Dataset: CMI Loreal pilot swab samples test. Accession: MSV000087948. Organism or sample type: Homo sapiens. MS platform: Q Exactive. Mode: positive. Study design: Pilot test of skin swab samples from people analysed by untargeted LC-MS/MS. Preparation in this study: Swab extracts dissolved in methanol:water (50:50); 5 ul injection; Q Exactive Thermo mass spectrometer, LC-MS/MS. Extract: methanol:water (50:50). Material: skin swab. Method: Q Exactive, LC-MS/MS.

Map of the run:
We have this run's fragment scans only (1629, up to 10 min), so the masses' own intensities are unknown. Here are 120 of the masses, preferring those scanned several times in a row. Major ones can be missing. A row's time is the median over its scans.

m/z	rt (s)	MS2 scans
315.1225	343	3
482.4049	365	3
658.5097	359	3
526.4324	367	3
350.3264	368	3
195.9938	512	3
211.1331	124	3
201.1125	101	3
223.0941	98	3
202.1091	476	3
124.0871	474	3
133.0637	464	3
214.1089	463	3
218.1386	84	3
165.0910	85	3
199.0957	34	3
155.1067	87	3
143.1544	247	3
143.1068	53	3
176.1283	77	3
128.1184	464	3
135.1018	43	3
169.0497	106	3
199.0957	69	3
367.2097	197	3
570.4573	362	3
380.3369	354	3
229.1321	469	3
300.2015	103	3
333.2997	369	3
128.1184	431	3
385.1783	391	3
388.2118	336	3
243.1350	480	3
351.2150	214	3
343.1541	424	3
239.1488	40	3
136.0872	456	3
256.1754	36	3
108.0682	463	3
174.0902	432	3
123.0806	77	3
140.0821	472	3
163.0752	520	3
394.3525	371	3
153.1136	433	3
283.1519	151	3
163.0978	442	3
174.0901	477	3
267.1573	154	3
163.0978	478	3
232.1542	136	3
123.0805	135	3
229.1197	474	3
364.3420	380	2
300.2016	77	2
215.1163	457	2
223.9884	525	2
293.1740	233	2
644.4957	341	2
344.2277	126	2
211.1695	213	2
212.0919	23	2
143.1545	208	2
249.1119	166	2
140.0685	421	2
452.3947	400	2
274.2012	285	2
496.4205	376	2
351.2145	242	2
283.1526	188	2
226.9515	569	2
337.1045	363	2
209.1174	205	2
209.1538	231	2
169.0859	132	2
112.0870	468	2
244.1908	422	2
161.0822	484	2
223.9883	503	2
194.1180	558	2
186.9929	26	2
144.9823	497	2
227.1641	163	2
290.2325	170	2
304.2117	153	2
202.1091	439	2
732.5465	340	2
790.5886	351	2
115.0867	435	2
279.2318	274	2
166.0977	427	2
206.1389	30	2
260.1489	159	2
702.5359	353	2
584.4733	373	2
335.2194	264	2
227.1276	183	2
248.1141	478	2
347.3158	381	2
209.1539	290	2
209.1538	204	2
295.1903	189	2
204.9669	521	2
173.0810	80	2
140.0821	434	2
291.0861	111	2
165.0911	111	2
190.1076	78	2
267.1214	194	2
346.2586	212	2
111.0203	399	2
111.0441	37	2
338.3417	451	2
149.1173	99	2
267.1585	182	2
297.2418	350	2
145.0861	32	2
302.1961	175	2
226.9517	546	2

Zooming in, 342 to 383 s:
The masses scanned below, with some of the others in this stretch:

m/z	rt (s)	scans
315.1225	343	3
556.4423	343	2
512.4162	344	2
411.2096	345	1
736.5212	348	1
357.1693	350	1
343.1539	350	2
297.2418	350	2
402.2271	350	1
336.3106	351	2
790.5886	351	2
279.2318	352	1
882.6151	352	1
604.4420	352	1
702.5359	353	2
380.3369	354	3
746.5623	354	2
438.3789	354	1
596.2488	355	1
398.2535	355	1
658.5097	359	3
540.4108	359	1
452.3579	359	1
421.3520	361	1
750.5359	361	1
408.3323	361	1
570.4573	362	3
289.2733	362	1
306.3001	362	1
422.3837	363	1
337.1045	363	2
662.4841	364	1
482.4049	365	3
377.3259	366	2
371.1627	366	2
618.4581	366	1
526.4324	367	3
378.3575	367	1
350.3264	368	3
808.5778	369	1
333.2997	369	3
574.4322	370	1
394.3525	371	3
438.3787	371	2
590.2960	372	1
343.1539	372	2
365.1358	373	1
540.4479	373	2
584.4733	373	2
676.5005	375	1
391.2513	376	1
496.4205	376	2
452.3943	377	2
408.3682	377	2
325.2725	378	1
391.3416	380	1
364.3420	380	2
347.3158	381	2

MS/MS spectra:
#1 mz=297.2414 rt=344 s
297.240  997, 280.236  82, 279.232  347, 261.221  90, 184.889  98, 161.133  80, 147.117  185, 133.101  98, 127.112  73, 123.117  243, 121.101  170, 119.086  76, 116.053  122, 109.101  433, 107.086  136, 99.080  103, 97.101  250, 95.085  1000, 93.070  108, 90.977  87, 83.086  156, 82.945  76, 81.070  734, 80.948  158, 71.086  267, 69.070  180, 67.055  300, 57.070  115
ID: [M+H]+ of C18H32O3. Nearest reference: FA 18:2;O; the fit is partial. (fatty acid).
Peak assignments: 57.070: C4H9+; 67.055: C5H7+; 69.070: C5H9+; 71.086: C5H11+; 81.070: C6H9+; 83.086: C6H11+; 93.070: C7H9+; 95.085: C7H11+; 97.101: C7H13+; 99.080: C6H11O+ (C12H22O2 lost); 107.086: C8H11+ (C10H22O3 lost); 109.101: C8H13+ (C10H20O3 lost); 119.086: C9H11+; 121.101: C9H13+ (C9H20O3 lost); 123.117: C9H15+ (C9H18O3 lost); 133.101: C10H13+; 147.117: C11H15+; 161.133: C12H17+; 261.221: C18H29O+ (2 H2O lost); 279.232: C18H31O2+ (H2O lost); 297.240: C18H33O3+ precursor

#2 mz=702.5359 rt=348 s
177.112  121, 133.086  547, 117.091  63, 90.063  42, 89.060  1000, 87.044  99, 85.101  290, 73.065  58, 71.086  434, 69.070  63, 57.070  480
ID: Likely formula C35H72O12 ([M+NH4]+, ion C35H76NO12+). Likely class: Organooxygen compounds.
Peak assignments: 57.070: C4H9+; 69.070: C5H9+; 71.086: C5H11+; 73.065: C4H9O+; 85.101: C6H13+; 87.044: C4H7O2+; 89.060: C4H9O2+; 117.091: C6H13O2+; 133.086: C6H13O3+; 177.112: C8H17O4+

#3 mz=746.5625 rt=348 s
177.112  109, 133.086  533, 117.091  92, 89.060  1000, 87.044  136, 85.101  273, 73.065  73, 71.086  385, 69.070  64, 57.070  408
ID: Likely formula C37H76O13 ([M+NH4]+, ion C37H80NO13+). Likely class: Organooxygen compounds.
Peak assignments: 57.070: C4H9+; 69.070: C5H9+; 71.086: C5H11+; 73.065: C4H9O+; 85.101: C6H13+; 87.044: C4H7O2+; 89.060: C4H9O2+; 117.091: C6H13O2+; 133.086: C6H13O3+; 177.112: C8H17O4+

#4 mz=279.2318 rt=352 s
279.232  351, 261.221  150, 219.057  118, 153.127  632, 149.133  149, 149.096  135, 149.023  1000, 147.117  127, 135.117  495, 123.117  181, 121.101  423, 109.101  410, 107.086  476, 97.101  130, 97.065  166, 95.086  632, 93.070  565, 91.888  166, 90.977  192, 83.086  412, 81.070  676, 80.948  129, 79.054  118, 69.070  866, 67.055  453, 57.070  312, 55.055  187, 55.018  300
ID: Elutes with scan 1, and together they fit one molecule, C18H32O3, as [M+H]+ there and [M+H-H2O]+ here. That would make the ion C18H31O2+.
Peak assignments: 55.018: C3H3O+; 55.055: C4H7+; 57.070: C4H9+; 67.055: C5H7+; 69.070: C5H9+; 79.054: C6H7+; 81.070: C6H9+ (C12H22O2 lost); 83.086: C6H11+ (C12H20O2 lost); 93.070: C7H9+ (C11H22O2 lost); 95.086: C7H11+ (C11H20O2 lost); 97.065: C6H9O+ (C12H22O lost); 97.101: C7H13+ (C11H18O2 lost); 107.086: C8H11+ (C10H20O2 lost); 109.101: C8H13+ (C10H18O2 lost); 121.101: C9H13+ (C9H18O2 lost); 123.117: C9H15+ (C9H16O2 lost); 135.117: C10H15+ (C8H16O2 lost); 147.117: C11H15+ (C7H16O2 lost); 149.096: C10H13O+ (C8H18O lost); 149.133: C11H17+ (C7H14O2 lost); 153.127: C10H17O+ (C8H14O lost); 261.221: C18H29O+ (H2O lost); 279.232: C18H31O2+ precursor

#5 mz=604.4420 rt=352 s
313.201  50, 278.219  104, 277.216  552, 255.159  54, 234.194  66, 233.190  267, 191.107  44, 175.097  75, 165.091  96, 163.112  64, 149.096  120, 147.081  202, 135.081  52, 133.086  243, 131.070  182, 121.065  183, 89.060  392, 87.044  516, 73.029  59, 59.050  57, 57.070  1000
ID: Likely formula C32H58O9 ([M+NH4]+, ion C32H62NO9+). Likely class: Benzene and substituted derivatives.
Candidates for C32H58O9 [M+NH4]+, with the chance of each: CCOCCOCCOCCOCCOCCOCCOCCOCCOc1ccc(C(C)(C)CC(C)(C)C)cc1 (in silico), p=0.18; not listed, p=0.82
Peak assignments: 57.070: C4H9+; 59.050: C3H7O+; 73.029: C3H5O2+; 87.044: C4H7O2+; 121.065: C8H9O+; 131.070: C6H11O3+; 135.081: C9H11O+; 147.081: C10H11O+; 149.096: C10H13O+; 163.112: C11H15O+; 165.091: C10H13O2+; 175.097: C8H15O4+; 191.107: C12H15O2+; 233.190: C16H25O+; 255.159: C14H23O4+; 277.216: C18H29O2+; 313.201: C17H29O5+

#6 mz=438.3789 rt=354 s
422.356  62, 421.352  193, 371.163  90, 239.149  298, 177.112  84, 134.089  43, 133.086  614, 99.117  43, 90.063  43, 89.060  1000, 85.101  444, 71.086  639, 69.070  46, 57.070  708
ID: Likely formula C23H48O6 ([M+NH4]+, ion C23H52NO6+). Likely class: Organooxygen compounds.
Peak assignments: 57.070: C4H9+; 69.070: C5H9+; 71.086: C5H11+; 85.101: C6H13+; 99.117: C7H15+; 239.149: C10H23O6+ (C13H29N lost); 421.352: C23H49O6+ (NH3 lost)

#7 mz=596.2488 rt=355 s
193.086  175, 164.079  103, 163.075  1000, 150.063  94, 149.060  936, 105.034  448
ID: Likely formula C32H34O10 ([M+NH4]+, ion C32H38NO10+).
Peak assignments: 105.034: C7H5O+; 149.060: C9H9O2+; 163.075: C10H11O2+; 193.086: C11H13O3+

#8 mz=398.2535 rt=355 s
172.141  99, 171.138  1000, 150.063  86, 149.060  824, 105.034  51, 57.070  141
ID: Likely formula C21H32O6 ([M+NH4]+, ion C21H36NO6+). Likely class: Benzene and substituted derivatives.
Candidates for C21H32O6 [M+NH4]+, with the chance of each: 2-[2-[2-(2-ethylhexanoyloxy)ethoxy]ethoxy]ethyl benzoate, CCCCC(CC)C(=O)OCCOCCOCCOC(=O)c1ccccc1, p=0.47; not listed, p=0.53
Peak assignments: 57.070: C4H9+; 105.034: C7H5O+; 149.060: C9H9O2+; 171.138: C10H19O2+

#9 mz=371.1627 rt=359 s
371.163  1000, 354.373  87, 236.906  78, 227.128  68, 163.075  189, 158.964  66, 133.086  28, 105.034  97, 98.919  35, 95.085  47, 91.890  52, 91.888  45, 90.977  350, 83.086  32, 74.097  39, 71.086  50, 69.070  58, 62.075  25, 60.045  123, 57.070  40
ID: Fragments with one fitting formula: 133.086 C6H13O3+, 95.085 C7H11+, 83.086 C6H11+, 74.097 C4H12N+, 71.086 C5H11+, 69.070 C5H9+, 60.045 C2H6NO+, 57.070 C4H9+. No confident formula. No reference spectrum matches.

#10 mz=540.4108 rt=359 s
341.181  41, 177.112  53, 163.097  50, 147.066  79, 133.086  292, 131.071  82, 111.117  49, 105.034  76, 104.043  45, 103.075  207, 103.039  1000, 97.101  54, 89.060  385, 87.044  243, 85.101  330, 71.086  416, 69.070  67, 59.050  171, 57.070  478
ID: [M+NH4]+ of C27H54O9; a weak lead is CCCCCCCCCCCCCOCCOCCOCCOCCOCCOCCOCC(=O)O or something close to it.
Peak assignments: 57.070: C4H9+; 59.050: C3H7O+; 69.070: C5H9+; 71.086: C5H11+; 85.101: C6H13+; 87.044: C4H7O2+; 89.060: C4H9O2+; 97.101: C7H13+; 103.039: C4H7O3+; 103.075: C5H11O2+; 105.034: C7H5O+; 111.117: C8H15+; 131.071: C6H11O3+; 133.086: C6H13O3+; 147.066: C6H11O4+; 163.097: C7H15O4+; 177.112: C8H17O4+; 341.181: C14H29O9+ (C13H29N lost)

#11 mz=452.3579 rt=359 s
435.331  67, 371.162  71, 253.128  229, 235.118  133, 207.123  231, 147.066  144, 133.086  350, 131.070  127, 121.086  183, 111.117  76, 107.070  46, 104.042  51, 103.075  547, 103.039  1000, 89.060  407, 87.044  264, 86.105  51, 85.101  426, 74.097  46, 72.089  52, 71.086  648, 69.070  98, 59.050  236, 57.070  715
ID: Likely formula C23H46O7 ([M+NH4]+, ion C23H50NO7+). Likely class: Carboxylic acids and derivatives.
Peak assignments: 57.070: C4H9+; 59.050: C3H7O+; 69.070: C5H9+; 71.086: C5H11+; 85.101: C6H13+; 87.044: C4H7O2+; 89.060: C4H9O2+; 103.039: C4H7O3+; 103.075: C5H11O2+; 107.070: C4H11O3+; 111.117: C8H15+; 121.086: C5H13O3+; 131.070: C6H11O3+; 133.086: C6H13O3+; 147.066: C6H11O4+; 207.123: C9H19O5+; 235.118: C10H19O6+; 253.128: C10H21O7+ (C13H29N lost); 435.331: C23H47O7+ (NH3 lost)

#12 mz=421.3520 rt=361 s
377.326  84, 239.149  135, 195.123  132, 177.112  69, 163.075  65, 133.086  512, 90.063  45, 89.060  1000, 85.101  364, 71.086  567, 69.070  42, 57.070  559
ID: Likely formula C23H48O6 ([M+H]+, ion C23H49O6+). Likely class: Organooxygen compounds.
Candidates for C23H48O6 [M+H]+, with the chance of each: 2-[2-[2-[2-(2-tridecoxyethoxy)ethoxy]ethoxy]ethoxy]ethanol, CCCCCCCCCCCCCOCCOCCOCCOCCOCCO, p=0.48; not listed, p=0.52
Peak assignments: 57.070: C4H9+; 69.070: C5H9+; 71.086: C5H11+; 85.101: C6H13+; 195.123: C8H19O5+; 239.149: C10H23O6+ (C13H26 lost); 377.326: C21H45O5+ (C2H4O lost)

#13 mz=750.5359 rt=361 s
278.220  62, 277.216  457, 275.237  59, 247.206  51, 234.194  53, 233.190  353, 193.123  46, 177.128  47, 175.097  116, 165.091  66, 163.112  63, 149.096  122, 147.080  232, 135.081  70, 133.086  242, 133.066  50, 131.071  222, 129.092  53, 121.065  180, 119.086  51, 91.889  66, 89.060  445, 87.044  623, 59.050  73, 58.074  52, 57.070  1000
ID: Likely formula C39H72O12 ([M+NH4]+, ion C39H76NO12+). A better scan would help confirm this.
Peak assignments: 57.070: C4H9+; 59.050: C3H7O+; 87.044: C4H7O2+; 89.060: C4H9O2+; 119.086: C9H11+; 121.065: C8H9O+; 129.092: C7H13O2+; 131.071: C6H11O3+; 133.066: C9H9O+; 133.086: C6H13O3+; 135.081: C9H11O+; 147.080: C10H11O+; 149.096: C10H13O+; 163.112: C11H15O+; 165.091: C10H13O2+; 175.097: C8H15O4+; 177.128: C12H17O+; 193.123: C12H17O2+; 233.190: C16H25O+; 247.206: C17H27O+; 275.237: C19H31O+; 277.216: C18H29O2+

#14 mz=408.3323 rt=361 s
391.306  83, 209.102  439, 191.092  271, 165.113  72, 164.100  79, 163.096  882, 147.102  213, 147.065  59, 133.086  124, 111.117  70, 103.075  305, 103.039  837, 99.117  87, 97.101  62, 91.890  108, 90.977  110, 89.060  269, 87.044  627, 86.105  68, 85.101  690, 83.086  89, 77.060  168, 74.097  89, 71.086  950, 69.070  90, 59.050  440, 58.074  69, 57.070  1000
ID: Likely formula C21H42O6 ([M+NH4]+, ion C21H46NO6+).
Peak assignments: 57.070: C4H9+; 59.050: C3H7O+; 69.070: C5H9+; 71.086: C5H11+; 77.060: C3H9O2+; 83.086: C6H11+; 85.101: C6H13+; 87.044: C4H7O2+; 97.101: C7H13+; 99.117: C7H15+; 103.039: C4H7O3+; 103.075: C5H11O2+; 111.117: C8H15+; 147.065: C6H11O4+; 147.102: C7H15O3+; 163.096: C7H15O4+; 165.113: C7H17O4+; 191.092: C8H15O5+; 209.102: C8H17O6+ (C13H29N lost); 391.306: C21H43O6+ (NH3 lost)

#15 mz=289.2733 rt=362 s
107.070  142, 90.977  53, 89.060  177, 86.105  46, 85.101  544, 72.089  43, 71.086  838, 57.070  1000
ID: Likely formula C17H36O3 ([M+H]+, ion C17H37O3+). Likely class: Organooxygen compounds.
Candidates for C17H36O3 [M+H]+, with the chance of each: 2-(2-tridecoxyethoxy)ethanol, CCCCCCCCCCCCCOCCOCCO, p=0.27; not listed, p=0.73
Peak assignments: 57.070: C4H9+; 71.086: C5H11+; 85.101: C6H13+; 107.070: C4H11O3+ (C13H26 lost)

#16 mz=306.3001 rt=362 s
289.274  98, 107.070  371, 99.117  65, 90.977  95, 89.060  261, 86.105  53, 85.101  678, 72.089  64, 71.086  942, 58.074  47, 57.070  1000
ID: Comes out with scan 15, and together they fit one molecule, C17H36O3, as [M+H]+ there and [M+NH4]+ here. So this ion is probably C17H40NO3+.
Candidates for C17H36O3 [M+NH4]+, with the chance of each: 2-(2-tridecoxyethoxy)ethanol, CCCCCCCCCCCCCOCCOCCO, p=0.16; not listed, p=0.84
Peak assignments: 57.070: C4H9+; 71.086: C5H11+; 85.101: C6H13+; 99.117: C7H15+; 107.070: C4H11O3+ (C13H29N lost); 289.274: C17H37O3+ (NH3 lost)

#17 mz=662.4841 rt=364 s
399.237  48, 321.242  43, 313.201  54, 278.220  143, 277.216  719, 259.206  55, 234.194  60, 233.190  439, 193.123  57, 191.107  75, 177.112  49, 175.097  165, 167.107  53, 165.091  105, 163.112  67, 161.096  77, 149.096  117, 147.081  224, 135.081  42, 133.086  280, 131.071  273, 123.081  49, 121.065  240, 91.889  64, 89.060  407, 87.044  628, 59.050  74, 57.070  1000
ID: Likely formula C35H64O10 ([M+NH4]+, ion C35H68NO10+).
Peak assignments: 57.070: C4H9+; 59.050: C3H7O+; 87.044: C4H7O2+; 121.065: C8H9O+; 123.081: C8H11O+; 131.071: C6H11O3+; 135.081: C9H11O+; 147.081: C10H11O+; 149.096: C10H13O+; 161.096: C11H13O+; 163.112: C11H15O+; 165.091: C10H13O2+; 167.107: C10H15O2+; 175.097: C8H15O4+; 191.107: C12H15O2+; 193.123: C12H17O2+; 233.190: C16H25O+; 259.206: C18H27O+; 277.216: C18H29O2+; 313.201: C17H29O5+; 321.242: C20H33O3+

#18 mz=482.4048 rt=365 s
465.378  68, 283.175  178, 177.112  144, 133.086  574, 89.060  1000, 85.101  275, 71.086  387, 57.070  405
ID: Likely formula C25H52O7 ([M+NH4]+, ion C25H56NO7+). Likely class: Organooxygen compounds.
Peak assignments: 57.070: C4H9+; 71.086: C5H11+; 85.101: C6H13+; 283.175: C12H27O7+ (C13H29N lost); 465.378: C25H53O7+ (NH3 lost)

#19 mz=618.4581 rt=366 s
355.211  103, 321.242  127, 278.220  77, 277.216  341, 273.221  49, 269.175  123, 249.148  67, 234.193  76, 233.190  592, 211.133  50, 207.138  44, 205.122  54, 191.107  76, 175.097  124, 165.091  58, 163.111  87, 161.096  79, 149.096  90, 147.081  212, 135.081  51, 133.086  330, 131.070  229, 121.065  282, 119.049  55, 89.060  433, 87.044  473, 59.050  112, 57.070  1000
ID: Likely formula C33H60O9 ([M+NH4]+, ion C33H64NO9+).
Peak assignments: 57.070: C4H9+; 59.050: C3H7O+; 87.044: C4H7O2+; 119.049: C8H7O+; 121.065: C8H9O+; 131.070: C6H11O3+; 135.081: C9H11O+; 147.081: C10H11O+; 149.096: C10H13O+; 161.096: C11H13O+; 163.111: C11H15O+; 165.091: C10H13O2+; 175.097: C8H15O4+; 191.107: C12H15O2+; 205.122: C13H17O2+; 207.138: C13H19O2+; 211.133: C12H19O3+; 233.190: C16H25O+; 249.148: C15H21O3+; 269.175: C15H25O4+; 273.221: C19H29O+; 277.216: C18H29O2+; 321.242: C20H33O3+

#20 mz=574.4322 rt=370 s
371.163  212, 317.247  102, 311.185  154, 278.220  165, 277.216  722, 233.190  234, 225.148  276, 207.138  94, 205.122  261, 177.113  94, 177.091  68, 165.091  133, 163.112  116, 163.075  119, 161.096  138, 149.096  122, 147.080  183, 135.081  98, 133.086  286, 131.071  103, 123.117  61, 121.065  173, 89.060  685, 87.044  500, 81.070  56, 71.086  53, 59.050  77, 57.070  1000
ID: Likely formula C31H56O8 ([M+NH4]+, ion C31H60NO8+).
Peak assignments: 57.070: C4H9+; 59.050: C3H7O+; 71.086: C5H11+; 81.070: C6H9+; 87.044: C4H7O2+; 121.065: C8H9O+; 123.117: C9H15+; 131.071: C6H11O3+; 135.081: C9H11O+; 147.080: C10H11O+; 149.096: C10H13O+; 161.096: C11H13O+; 163.075: C10H11O2+; 163.112: C11H15O+; 165.091: C10H13O2+; 177.091: C11H13O2+; 205.122: C13H17O2+; 207.138: C13H19O2+; 225.148: C13H21O3+; 233.190: C16H25O+; 277.216: C18H29O2+; 311.185: C17H27O5+

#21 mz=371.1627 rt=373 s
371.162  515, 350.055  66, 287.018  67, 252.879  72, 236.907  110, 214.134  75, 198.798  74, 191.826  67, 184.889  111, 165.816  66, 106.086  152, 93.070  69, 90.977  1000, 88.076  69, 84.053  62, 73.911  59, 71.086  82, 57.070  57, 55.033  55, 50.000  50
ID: Composition C25H23O3+; not identified further. Possibly formed in the source. Some main peaks are unassigned, so the spectrum may be mixed.

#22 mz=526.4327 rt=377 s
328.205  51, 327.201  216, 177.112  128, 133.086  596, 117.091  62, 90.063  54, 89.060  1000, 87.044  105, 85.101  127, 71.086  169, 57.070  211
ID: [M+NH4]+ of C27H56O8; a weak lead is CCCCCCCCCCCCCOCCOCCOCCOCCOCCOCCOCCO or something close to it. Likely class: Organooxygen compounds.
Peak assignments: 57.070: C4H9+; 71.086: C5H11+; 85.101: C6H13+; 87.044: C4H7O2+; 117.091: C6H13O2+; 327.201: C14H31O8+ (C13H29N lost)

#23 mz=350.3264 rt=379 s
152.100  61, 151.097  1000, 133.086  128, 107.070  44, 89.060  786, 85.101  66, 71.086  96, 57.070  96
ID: [M+NH4]+ of C19H40O4; a weak lead is 2-[2-(2-tridecoxyethoxy)ethoxy]ethanol, CCCCCCCCCCCCCOCCOCCOCCO or something close to it. Likely class: Organooxygen compounds.
Peak assignments: 57.070: C4H9+; 71.086: C5H11+; 85.101: C6H13+; 107.070: C4H11O3+; 151.097: C6H15O4+ (C13H29N lost)

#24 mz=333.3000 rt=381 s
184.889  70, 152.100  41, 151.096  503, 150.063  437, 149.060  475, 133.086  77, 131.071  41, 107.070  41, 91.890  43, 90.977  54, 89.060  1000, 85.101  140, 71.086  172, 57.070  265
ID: Comes out with scan 23, and together they fit one molecule, C19H40O4, as [M+NH4]+ there and [M+H]+ here. [M+H]+ of C19H40O4; a weak lead is 2-[2-(2-tridecoxyethoxy)ethoxy]ethanol, CCCCCCCCCCCCCOCCOCCOCCO or something close to it. Likely class: Organooxygen compounds.
Peak assignments: 57.070: C4H9+; 71.086: C5H11+; 85.101: C6H13+; 107.070: C4H11O3+; 131.071: C6H11O3+; 151.096: C6H15O4+ (C13H26 lost)

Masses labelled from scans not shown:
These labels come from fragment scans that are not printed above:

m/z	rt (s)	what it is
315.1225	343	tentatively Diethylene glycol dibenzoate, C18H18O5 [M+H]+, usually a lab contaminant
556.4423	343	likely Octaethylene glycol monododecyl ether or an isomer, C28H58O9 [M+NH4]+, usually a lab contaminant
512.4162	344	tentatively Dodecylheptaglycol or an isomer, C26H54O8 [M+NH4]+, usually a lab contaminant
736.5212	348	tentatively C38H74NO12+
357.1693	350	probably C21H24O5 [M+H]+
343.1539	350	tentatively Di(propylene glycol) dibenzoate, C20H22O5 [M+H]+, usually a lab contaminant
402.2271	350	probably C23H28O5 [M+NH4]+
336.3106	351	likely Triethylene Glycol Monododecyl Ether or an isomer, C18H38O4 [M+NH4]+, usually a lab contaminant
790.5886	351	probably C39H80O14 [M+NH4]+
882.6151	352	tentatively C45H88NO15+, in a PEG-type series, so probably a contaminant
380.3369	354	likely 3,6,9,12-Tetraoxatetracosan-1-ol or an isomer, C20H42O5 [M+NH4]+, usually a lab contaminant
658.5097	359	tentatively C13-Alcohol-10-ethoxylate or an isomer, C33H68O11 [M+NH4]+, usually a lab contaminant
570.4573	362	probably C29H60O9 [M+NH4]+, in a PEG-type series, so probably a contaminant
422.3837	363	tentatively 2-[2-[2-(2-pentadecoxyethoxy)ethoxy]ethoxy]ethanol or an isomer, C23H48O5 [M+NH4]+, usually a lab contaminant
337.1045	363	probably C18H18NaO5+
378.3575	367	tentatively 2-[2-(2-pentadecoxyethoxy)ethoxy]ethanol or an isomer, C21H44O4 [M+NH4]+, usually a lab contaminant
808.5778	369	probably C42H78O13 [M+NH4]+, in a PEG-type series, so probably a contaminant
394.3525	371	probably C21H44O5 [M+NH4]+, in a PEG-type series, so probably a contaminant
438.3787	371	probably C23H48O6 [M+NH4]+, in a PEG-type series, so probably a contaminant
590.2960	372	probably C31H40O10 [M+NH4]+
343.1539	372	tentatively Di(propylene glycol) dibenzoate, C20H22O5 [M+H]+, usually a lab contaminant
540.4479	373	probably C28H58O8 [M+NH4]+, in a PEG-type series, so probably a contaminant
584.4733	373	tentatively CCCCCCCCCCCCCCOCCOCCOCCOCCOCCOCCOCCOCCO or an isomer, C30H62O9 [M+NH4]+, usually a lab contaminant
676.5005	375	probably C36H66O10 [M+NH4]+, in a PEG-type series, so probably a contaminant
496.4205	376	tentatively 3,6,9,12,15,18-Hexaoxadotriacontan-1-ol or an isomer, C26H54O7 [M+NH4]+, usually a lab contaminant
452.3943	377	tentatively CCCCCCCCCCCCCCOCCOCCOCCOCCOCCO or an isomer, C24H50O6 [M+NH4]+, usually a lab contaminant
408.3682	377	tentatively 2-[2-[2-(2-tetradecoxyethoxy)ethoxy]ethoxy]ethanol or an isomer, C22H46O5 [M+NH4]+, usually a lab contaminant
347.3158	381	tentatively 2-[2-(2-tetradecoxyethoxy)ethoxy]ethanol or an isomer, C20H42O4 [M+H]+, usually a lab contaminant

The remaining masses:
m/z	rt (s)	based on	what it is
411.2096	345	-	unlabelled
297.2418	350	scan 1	tentatively FA 18:2;O or an isomer, C18H32O3 [M+H]+
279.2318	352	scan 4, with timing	probably [M+H-H2O]+ of the molecule that gives 297.2418 (tentatively FA 18:2;O or an isomer)
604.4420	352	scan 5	probably C32H58O9 [M+NH4]+
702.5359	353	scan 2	probably C35H72O12 [M+NH4]+
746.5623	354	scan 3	probably C37H76O13 [M+NH4]+
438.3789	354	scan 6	probably C23H48O6 [M+NH4]+, in a PEG-type series, so probably a contaminant
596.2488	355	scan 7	probably C32H34O10 [M+NH4]+
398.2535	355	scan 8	probably C21H32O6 [M+NH4]+
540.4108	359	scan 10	tentatively CCCCCCCCCCCCCOCCOCCOCCOCCOCCOCCOCC(=O)O or an isomer, C27H54O9 [M+NH4]+, usually a lab contaminant
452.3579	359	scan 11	probably C23H46O7 [M+NH4]+
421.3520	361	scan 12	probably C23H48O6 [M+H]+
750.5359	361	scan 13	probably C39H72O12 [M+NH4]+, in a PEG-type series, so probably a contaminant
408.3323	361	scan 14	probably C21H42O6 [M+NH4]+
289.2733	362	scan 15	probably C17H36O3 [M+H]+
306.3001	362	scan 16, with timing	probably [M+NH4]+ of the molecule that gives 289.2733 (C17H36O3)
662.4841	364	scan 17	probably C35H64O10 [M+NH4]+, in a PEG-type series, so probably a contaminant
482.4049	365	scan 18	probably C25H52O7 [M+NH4]+, in a PEG-type series, so probably a contaminant
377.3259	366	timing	probably [M+H]+ of the molecule that gives 394.3525 (C21H44O5), in a PEG-type series, so probably a contaminant
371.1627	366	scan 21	probably C25H23O3+ (the spectrum may be mixed)
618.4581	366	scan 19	probably C33H60O9 [M+NH4]+, in a PEG-type series, so probably a contaminant
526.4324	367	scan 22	tentatively CCCCCCCCCCCCCOCCOCCOCCOCCOCCOCCOCCO or an isomer, C27H56O8 [M+NH4]+, usually a lab contaminant
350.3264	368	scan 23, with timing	probably [M+NH4]+ of the molecule that gives 333.2997 (tentatively 2-[2-(2-tridecoxyethoxy)ethoxy]ethanol or an isomer), usually a lab contaminant
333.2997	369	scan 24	tentatively 2-[2-(2-tridecoxyethoxy)ethoxy]ethanol or an isomer, C19H40O4 [M+H]+, usually a lab contaminant
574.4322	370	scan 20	probably C31H56O8 [M+NH4]+, in a PEG-type series, so probably a contaminant
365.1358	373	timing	probably [M+Na]+ of the molecule that gives 343.1539 (tentatively Di(propylene glycol) dibenzoate), usually a lab contaminant
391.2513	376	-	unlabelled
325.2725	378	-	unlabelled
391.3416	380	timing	probably [M+H]+ of the molecule that gives 408.3682 (C22H46O5), usually a lab contaminant
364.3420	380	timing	probably [M+NH4]+ of the molecule that gives 347.3158 (tentatively 2-[2-(2-tetradecoxyethoxy)ethoxy]ethanol or an isomer), usually a lab contaminant

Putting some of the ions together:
- At 350 s, 2 masses probably come from one molecule, tentatively FA 18:2;O or an isomer (C18H32O3): 297.2418 [M+H]+ and 279.2318 [M+H-H2O]+.
- At 362 s, 2 masses probably come from one molecule, C17H36O3: 289.2733 [M+H]+ and 306.3001 [M+NH4]+.
- At 369 s, 2 masses probably come from one molecule, tentatively 2-[2-(2-tridecoxyethoxy)ethoxy]ethanol or an isomer (C19H40O4), usually a lab contaminant: 333.2997 [M+H]+ and 350.3264 [M+NH4]+.
- At 371 s, 2 masses probably come from one molecule, C21H44O5, in a PEG-type series, so probably a contaminant: 394.3525 [M+NH4]+ and 377.3259 [M+H]+.
- At 372 s, 2 masses probably come from one molecule, tentatively Di(propylene glycol) dibenzoate (C20H22O5), usually a lab contaminant: 343.1539 [M+H]+ and 365.1358 [M+Na]+.
- At 377 s, 2 masses probably come from one molecule, tentatively 2-[2-[2-(2-tetradecoxyethoxy)ethoxy]ethoxy]ethanol or an isomer (C22H46O5), usually a lab contaminant: 408.3682 [M+NH4]+ and 391.3416 [M+H]+.
- At 381 s, 2 masses probably come from one molecule, tentatively 2-[2-(2-tetradecoxyethoxy)ethoxy]ethanol or an isomer (C20H42O4), usually a lab contaminant: 347.3158 [M+H]+ and 364.3420 [M+NH4]+.